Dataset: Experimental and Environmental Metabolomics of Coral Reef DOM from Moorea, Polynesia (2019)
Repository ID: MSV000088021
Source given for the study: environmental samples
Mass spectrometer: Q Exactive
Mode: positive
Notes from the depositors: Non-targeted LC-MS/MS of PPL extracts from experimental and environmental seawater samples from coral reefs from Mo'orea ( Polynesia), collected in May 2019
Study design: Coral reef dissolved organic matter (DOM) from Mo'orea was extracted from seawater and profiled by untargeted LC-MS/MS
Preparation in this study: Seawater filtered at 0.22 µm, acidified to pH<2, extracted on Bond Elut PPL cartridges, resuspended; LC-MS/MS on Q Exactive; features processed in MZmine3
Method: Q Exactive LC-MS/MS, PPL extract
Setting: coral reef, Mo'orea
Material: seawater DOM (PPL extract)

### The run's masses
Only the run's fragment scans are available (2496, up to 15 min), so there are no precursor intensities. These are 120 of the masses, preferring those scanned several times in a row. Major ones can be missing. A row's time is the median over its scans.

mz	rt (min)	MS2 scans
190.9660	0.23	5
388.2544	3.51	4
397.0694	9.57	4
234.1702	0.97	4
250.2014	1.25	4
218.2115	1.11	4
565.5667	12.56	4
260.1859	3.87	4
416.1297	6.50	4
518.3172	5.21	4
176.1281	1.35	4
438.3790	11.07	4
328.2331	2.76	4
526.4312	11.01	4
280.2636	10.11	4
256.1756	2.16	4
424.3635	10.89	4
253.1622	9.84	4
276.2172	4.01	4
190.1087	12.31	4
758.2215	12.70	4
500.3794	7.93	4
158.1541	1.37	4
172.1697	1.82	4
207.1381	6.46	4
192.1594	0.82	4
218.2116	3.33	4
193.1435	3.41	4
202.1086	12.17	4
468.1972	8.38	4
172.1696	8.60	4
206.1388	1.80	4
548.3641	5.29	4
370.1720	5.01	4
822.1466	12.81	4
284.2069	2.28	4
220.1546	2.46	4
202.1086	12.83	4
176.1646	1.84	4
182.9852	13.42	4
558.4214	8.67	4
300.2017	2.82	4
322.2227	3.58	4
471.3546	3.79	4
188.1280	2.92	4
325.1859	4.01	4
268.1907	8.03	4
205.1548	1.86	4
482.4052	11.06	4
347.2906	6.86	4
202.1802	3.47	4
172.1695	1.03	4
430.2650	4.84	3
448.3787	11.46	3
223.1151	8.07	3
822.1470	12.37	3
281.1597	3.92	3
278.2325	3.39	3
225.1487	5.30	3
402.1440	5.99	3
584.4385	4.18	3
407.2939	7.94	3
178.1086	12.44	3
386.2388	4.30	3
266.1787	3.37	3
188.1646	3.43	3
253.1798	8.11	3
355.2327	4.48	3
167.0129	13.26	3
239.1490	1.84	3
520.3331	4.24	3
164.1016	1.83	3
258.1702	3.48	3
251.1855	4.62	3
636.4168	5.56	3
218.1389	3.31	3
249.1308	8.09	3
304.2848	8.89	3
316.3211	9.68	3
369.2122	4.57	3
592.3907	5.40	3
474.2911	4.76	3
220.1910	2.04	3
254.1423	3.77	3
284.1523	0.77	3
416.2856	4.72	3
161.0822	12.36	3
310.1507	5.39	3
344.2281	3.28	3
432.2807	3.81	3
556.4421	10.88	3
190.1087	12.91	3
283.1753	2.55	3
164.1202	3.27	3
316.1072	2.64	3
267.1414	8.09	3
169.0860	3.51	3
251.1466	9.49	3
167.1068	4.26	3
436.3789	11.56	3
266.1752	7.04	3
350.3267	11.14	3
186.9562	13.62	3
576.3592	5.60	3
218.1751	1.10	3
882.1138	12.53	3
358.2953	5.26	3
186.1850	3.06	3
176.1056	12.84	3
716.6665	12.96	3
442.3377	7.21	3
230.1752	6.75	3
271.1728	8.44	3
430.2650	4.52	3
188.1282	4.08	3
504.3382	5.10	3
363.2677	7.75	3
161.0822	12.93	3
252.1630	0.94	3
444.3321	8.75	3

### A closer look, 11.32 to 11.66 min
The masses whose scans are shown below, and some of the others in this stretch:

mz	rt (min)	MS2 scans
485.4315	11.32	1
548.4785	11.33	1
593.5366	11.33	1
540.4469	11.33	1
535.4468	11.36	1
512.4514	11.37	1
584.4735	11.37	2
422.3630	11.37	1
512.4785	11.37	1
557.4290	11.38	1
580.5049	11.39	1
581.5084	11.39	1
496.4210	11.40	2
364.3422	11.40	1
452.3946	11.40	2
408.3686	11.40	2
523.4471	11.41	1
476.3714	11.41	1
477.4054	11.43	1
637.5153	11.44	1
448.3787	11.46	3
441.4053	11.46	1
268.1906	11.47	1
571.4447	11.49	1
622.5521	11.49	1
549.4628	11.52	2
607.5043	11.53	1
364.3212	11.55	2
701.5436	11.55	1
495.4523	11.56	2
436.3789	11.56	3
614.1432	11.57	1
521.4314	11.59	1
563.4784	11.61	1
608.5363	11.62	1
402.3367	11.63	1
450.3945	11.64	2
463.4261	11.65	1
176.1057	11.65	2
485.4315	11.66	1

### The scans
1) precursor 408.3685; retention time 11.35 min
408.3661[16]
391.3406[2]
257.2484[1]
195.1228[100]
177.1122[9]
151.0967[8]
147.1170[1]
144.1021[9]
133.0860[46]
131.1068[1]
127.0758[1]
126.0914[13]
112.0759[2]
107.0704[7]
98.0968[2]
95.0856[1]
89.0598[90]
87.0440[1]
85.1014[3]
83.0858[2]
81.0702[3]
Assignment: Tentatively 2-[2-[2-(2-tetradecoxyethoxy)ethoxy]ethoxy]ethanol, CCCCCCCCCCCCCCOCCOCCOCCOCCO or a related isomer (C22H46O5, [M+NH4]+). Class: Organooxygen compounds.
Peaks: 107.0704: C4H11O3+ | 151.0967: C6H15O4+ | 195.1228: C8H19O5+ | 408.3661: C22H50NO5+ precursor

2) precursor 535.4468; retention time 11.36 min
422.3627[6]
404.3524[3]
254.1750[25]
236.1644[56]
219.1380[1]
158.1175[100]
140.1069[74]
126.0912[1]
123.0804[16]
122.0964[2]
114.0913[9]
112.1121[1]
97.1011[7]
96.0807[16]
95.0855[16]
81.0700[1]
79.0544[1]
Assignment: Composition C32H59N2O4+; not identified further.
Peaks: 95.0855: C7H11+ | 96.0807: C6H10N+ | 97.1011: C7H13+ | 114.0913: C6H12NO+ | 123.0804: C8H11O+ | 140.1069: C8H14NO+ | 158.1175: C8H16NO2+ | 236.1644: C14H22NO2+ | 254.1750: C14H24NO3+ | 422.3627: C26H48NO3+

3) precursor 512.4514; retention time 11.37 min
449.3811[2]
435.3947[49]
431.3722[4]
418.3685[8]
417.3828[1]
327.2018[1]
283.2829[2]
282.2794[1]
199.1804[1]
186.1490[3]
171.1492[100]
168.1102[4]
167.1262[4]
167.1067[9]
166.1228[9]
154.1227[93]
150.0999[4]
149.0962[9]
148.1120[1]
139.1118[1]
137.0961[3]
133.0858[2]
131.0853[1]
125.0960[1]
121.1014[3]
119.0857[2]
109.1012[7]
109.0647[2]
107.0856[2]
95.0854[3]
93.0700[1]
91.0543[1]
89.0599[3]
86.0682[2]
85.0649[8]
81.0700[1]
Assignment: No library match. No confident formula. Fragments with one fitting formula: 171.1492 C9H19N2O+, 167.1067 C10H15O2+, 166.1228 C10H16NO+, 154.1227 C9H16NO+, 149.0962 C10H13O+, 109.1012 C8H13+, 85.0649 C5H9O+.

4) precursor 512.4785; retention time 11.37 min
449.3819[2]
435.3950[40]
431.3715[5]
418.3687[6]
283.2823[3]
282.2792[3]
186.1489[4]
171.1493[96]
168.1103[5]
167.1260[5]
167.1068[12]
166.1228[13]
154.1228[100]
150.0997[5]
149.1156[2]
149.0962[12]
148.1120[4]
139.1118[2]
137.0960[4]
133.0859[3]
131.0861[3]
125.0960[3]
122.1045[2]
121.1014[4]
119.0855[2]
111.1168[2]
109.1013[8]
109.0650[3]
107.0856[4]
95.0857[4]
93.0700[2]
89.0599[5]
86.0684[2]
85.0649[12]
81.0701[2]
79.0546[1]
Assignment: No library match. Ranked ion formulas (unconfirmed): C30H62N3O3+ 0.45. Fragments with one fitting formula: 171.1493 C9H19N2O+, 167.1068 C10H15O2+, 166.1228 C10H16NO+, 154.1228 C9H16NO+, 149.0962 C10H13O+, 109.1013 C8H13+, 89.0599 C4H9O2+, 85.0649 C5H9O+.

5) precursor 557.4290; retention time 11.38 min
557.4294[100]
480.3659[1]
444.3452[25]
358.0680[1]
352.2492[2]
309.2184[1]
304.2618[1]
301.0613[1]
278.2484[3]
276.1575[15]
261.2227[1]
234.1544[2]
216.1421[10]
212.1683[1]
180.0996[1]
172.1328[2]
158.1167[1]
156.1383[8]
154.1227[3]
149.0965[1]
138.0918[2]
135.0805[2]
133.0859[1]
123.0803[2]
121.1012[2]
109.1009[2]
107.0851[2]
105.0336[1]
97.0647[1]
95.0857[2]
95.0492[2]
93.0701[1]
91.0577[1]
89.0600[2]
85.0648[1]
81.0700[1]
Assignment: Composition C32H58N2NaO4+; not identified further. Another ion of the same compound would help confirm this.
Peaks: 81.0700: C6H9+ | 85.0648: C5H9O+ | 93.0701: C7H9+ | 95.0492: C6H7O+ | 95.0857: C7H11+ | 97.0647: C6H9O+ | 105.0336: C7H5O+ | 107.0851: C8H11+ | 109.1009: C8H13+ | 121.1012: C9H13+ | 123.0803: C8H11O+ | 135.0805: C9H11O+ | 138.0918: C8H12NO+ | 149.0965: C10H13O+ | 154.1227: C9H16NO+ | 156.1383: C9H18NO+ | 172.1328: C9H18NO2+ | 180.0996: C8H15NNaO2+ | 276.1575: C14H23NNaO3+ | 278.2484: C18H32NO+ | 304.2618: C18H35NNaO+ | 352.2492: C20H34NO4+ | 444.3452: C26H47NNaO3+ | 557.4294: C32H58N2NaO4+ precursor

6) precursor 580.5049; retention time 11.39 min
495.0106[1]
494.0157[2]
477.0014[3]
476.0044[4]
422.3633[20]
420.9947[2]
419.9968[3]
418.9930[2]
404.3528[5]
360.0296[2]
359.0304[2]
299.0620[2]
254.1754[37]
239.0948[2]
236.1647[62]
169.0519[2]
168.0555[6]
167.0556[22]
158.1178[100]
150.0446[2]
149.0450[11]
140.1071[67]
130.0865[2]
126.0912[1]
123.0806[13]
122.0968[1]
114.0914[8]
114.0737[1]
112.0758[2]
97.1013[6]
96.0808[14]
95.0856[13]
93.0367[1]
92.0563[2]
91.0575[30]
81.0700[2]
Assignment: Tentative composition C34H66N3O4+. Another ion of the same compound would help confirm this.
Peaks: 95.0856: C7H11+ | 96.0808: C6H10N+ | 97.1013: C7H13+ | 114.0914: C6H12NO+ | 123.0806: C8H11O+ | 140.1071: C8H14NO+ | 158.1178: C8H16NO2+ | 236.1647: C14H22NO2+ | 254.1754: C14H24NO3+ | 404.3528: C26H46NO2+ | 422.3633: C26H48NO3+

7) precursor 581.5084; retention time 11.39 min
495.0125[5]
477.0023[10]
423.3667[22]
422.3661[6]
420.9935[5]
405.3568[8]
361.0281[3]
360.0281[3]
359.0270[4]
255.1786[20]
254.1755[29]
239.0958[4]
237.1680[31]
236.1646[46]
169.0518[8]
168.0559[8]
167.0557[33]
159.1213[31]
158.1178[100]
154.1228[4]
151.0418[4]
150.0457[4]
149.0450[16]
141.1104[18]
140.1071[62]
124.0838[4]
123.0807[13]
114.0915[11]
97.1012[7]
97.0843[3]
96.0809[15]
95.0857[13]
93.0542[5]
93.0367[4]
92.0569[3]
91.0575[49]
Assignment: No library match. No confident formula. Fragments with one fitting formula: 168.0559 C10H6N3+, 158.1178 C8H16NO2+, 149.0450 C5H9O5+, 140.1071 C8H14NO+, 123.0807 C8H11O+, 114.0915 C6H12NO+, 97.1012 C7H13+, 96.0809 C6H10N+, 95.0857 C7H11+.

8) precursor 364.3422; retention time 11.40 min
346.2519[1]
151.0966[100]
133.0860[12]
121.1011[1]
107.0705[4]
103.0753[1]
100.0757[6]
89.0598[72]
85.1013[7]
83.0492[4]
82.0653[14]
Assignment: Tentatively 2-[2-(2-tetradecoxyethoxy)ethoxy]ethanol, CCCCCCCCCCCCCCOCCOCCOCCO or a related isomer (C20H42O4, [M+NH4]+). Class: Organooxygen compounds.
Peaks: 83.0492: C5H7O+ | 85.1013: C6H13+ | 151.0966: C6H15O4+

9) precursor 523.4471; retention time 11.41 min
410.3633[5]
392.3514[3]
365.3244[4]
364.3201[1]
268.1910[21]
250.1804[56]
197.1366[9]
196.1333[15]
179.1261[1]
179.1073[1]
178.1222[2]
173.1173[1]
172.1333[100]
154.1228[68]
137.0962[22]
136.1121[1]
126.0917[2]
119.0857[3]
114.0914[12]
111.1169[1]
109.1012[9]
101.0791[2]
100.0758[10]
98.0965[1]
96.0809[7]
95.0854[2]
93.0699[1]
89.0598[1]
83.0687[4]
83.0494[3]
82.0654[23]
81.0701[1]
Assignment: Tentative composition C31H59N2O4+.
Peaks: 82.0654: C5H8N+ | 96.0809: C6H10N+ | 100.0758: C5H10NO+ | 109.1012: C8H13+ | 114.0914: C6H12NO+ | 137.0962: C9H13O+ | 154.1228: C9H16NO+ | 172.1333: C9H18NO2+ | 196.1333: C11H18NO2+ | 250.1804: C15H24NO2+ | 268.1910: C15H26NO3+ | 410.3633: C25H48NO3+

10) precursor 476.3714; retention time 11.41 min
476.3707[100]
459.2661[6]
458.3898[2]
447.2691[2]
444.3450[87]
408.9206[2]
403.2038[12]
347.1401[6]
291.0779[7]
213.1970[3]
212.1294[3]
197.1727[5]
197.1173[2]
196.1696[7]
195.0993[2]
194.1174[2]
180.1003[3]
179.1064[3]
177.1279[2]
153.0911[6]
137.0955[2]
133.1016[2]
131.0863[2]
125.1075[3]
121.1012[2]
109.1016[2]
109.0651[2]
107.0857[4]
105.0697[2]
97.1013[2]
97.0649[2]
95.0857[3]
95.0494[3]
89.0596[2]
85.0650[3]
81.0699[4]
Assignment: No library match. No confident formula. Mass differences fit CH4O to 444.3450. Fragments with one fitting formula: 153.0911 C9H13O2+.

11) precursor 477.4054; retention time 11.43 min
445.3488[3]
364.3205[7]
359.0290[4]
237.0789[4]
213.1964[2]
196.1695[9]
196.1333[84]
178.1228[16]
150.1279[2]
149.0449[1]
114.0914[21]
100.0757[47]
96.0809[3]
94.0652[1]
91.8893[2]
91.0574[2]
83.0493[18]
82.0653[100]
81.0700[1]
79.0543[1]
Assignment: Composition C29H53N2O3+; not identified further. Another ion of the same compound would help confirm this.
Peaks: 82.0653: C5H8N+ | 83.0493: C5H7O+ | 100.0757: C5H10NO+ | 114.0914: C6H12NO+ | 178.1228: C11H16NO+ | 196.1333: C11H18NO2+ | 196.1695: C12H22NO+ | 364.3205: C23H42NO2+

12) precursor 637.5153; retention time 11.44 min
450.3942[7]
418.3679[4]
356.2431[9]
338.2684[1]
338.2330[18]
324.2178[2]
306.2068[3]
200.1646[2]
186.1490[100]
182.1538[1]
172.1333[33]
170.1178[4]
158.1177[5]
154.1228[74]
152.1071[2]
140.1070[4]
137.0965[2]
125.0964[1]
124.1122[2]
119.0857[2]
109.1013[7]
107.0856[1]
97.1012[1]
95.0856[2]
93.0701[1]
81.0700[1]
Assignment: Tentative composition C37H69N2O6+.
Peaks: 109.1013: C8H13+ | 140.1070: C8H14NO+ | 154.1228: C9H16NO+ | 158.1177: C8H16NO2+ | 170.1178: C9H16NO2+ | 172.1333: C9H18NO2+ | 186.1490: C10H20NO2+ | 338.2330: C19H32NO4+ | 356.2431: C19H34NO5+ | 450.3942: C28H52NO3+

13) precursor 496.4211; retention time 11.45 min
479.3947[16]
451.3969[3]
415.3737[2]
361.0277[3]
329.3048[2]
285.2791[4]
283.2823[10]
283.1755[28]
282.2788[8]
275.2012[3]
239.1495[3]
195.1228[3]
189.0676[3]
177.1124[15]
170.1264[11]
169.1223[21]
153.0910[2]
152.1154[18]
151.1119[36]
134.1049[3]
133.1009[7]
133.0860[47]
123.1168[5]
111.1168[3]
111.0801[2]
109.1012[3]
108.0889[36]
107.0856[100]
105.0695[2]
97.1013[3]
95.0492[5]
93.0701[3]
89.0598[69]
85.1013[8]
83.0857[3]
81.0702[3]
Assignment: Tentatively 3,6,9,12,15,18-Hexaoxadotriacontan-1-ol, CCCCCCCCCCCCCCOCCOCCOCCOCCOCCOCCO or a related isomer (C26H54O7, [M+NH4]+).
Ranked candidates for C26H54O7 [M+NH4]+: 3,6,9,12,15,18-Hexaoxadotriacontan-1-ol, CCCCCCCCCCCCCCOCCOCCOCCOCCOCCOCCO 27% | not listed 73%
Peaks: 85.1013: C6H13+ | 95.0492: C6H7O+ | 107.0856: C8H11+ | 123.1168: C9H15+ | 133.1009: C10H13+ | 151.1119: C10H15O+ | 169.1223: C10H17O2+ | 283.1755: C12H27O7+ | 479.3947: C26H55O7+ loss of NH3

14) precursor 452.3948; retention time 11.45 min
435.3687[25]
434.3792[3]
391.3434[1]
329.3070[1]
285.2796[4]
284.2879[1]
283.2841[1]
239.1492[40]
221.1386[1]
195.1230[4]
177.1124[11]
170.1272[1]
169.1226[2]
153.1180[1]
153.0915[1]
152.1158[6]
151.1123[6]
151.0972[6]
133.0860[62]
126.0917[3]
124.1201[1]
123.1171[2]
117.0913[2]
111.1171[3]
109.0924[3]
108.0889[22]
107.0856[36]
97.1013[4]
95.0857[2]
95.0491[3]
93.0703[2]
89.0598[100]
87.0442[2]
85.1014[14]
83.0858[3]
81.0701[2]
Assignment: Tentatively CCCCCCCCCCCCCCOCCOCCOCCOCCOCCO or a related isomer (C24H50O6, [M+NH4]+). Class: Organooxygen compounds.
Ranked candidates for C24H50O6 [M+NH4]+: CCCCCCCCCCCCCCOCCOCCOCCOCCOCCO 22% | not listed 78%
Peaks: 85.1014: C6H13+ | 97.1013: C7H13+ | 107.0856: C8H11+ | 151.0972: C6H15O4+ | 151.1123: C10H15O+ | 239.1492: C10H23O6+ | 435.3687: C24H51O6+ loss of NH3

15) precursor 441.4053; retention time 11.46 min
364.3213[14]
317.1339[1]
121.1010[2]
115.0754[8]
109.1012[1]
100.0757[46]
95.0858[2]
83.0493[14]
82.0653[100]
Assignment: Tentative composition C26H53N2O3+.
Peaks: 82.0653: C5H8N+ | 83.0493: C5H7O+ | 100.0757: C5H10NO+ | 115.0754: C6H11O2+ | 364.3213: C23H42NO2+

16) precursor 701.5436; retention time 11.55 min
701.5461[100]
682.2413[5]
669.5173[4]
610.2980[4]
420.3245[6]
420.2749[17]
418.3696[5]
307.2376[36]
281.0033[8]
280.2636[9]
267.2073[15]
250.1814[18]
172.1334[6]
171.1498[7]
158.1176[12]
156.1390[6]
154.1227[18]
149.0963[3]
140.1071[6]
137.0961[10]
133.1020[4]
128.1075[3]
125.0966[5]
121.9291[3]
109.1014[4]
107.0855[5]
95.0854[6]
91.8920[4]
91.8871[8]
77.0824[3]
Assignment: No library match. No confident formula. Mass differences fit CH4O to 669.5173. Fragments with one fitting formula: 172.1334 C9H18NO2+, 171.1498 C9H19N2O+, 158.1176 C8H16NO2+, 154.1227 C9H16NO+, 149.0963 C10H13O+, 140.1071 C8H14NO+, 137.0961 C9H13O+, 128.1075 C7H14NO+, 125.0966 C8H13O+, 109.1014 C8H13+, 107.0855 C8H11+, 95.0854 C7H11+.

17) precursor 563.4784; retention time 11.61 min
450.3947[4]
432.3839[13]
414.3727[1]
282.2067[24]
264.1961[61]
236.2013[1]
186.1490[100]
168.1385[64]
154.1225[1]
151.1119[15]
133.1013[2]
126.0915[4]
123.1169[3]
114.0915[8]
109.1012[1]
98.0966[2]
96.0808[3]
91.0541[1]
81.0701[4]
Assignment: Tentative composition C34H63N2O4+.
Peaks: 114.0915: C6H12NO+ | 126.0915: C7H12NO+ | 151.1119: C10H15O+ | 168.1385: C10H18NO+ | 186.1490: C10H20NO2+ | 264.1961: C16H26NO2+ | 282.2067: C16H28NO3+ | 432.3839: C28H50NO2+

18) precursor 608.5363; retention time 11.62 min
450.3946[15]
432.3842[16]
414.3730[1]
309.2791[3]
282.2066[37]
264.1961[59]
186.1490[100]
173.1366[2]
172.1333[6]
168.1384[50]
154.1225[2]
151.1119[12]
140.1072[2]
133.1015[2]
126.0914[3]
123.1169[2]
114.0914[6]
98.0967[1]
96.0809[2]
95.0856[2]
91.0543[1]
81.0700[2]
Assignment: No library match. Ranked ion formulas (unconfirmed): C36H70N3O4+ 0.23. Fragments with one fitting formula: 172.1333 C9H18NO2+, 168.1384 C10H18NO+, 151.1119 C10H15O+, 114.0914 C6H12NO+.

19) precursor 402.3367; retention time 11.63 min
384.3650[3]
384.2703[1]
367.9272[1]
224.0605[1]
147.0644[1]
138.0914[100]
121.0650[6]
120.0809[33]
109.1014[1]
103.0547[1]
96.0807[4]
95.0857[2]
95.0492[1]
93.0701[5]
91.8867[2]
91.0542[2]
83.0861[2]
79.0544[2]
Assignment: Probably FA 18:1 amide of tyramine, C26H43NO2, as [M+H]+.
Peaks: 93.0701: C7H9+ | 120.0809: C8H10N+ | 121.0650: C8H9O+ | 138.0914: C8H12NO+

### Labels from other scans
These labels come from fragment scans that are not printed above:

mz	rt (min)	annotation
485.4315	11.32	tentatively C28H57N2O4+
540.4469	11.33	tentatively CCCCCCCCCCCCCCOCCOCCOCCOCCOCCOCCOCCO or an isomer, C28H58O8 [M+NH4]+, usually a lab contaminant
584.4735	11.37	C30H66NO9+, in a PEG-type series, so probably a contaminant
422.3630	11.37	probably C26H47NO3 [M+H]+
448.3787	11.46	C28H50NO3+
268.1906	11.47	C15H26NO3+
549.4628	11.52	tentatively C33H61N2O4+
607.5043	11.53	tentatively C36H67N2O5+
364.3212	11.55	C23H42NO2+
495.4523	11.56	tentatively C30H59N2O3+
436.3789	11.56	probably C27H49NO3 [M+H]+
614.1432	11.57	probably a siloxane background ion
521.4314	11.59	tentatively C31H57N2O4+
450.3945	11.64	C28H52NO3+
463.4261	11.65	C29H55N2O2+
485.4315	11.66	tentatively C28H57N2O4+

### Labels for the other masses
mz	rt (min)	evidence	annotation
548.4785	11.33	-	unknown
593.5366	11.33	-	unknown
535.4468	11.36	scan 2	C32H59N2O4+
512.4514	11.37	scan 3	unknown
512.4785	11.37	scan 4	unknown
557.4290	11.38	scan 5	probably C32H58N2NaO4+
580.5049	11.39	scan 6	tentatively C34H66N3O4+
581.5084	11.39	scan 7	unknown
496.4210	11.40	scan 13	tentatively 3,6,9,12,15,18-Hexaoxadotriacontan-1-ol or an isomer, C26H54O7 [M+NH4]+, usually a lab contaminant
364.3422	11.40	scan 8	tentatively 2-[2-(2-tetradecoxyethoxy)ethoxy]ethanol or an isomer, C20H42O4 [M+NH4]+, usually a lab contaminant
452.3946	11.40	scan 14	tentatively CCCCCCCCCCCCCCOCCOCCOCCOCCOCCO or an isomer, C24H50O6 [M+NH4]+, usually a lab contaminant
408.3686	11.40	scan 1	tentatively 2-[2-[2-(2-tetradecoxyethoxy)ethoxy]ethoxy]ethanol or an isomer, C22H46O5 [M+NH4]+, usually a lab contaminant
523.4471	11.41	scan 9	tentatively C31H59N2O4+
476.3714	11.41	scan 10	unknown
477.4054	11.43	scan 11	probably C29H53N2O3+
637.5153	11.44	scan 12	tentatively C37H69N2O6+
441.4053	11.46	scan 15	tentatively C26H53N2O3+
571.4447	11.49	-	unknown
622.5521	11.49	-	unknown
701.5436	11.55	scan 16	unknown
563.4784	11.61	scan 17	tentatively C34H63N2O4+
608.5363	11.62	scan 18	unknown
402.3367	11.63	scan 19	likely FA 18:1 amide of tyramine, C26H43NO2 [M+H]+
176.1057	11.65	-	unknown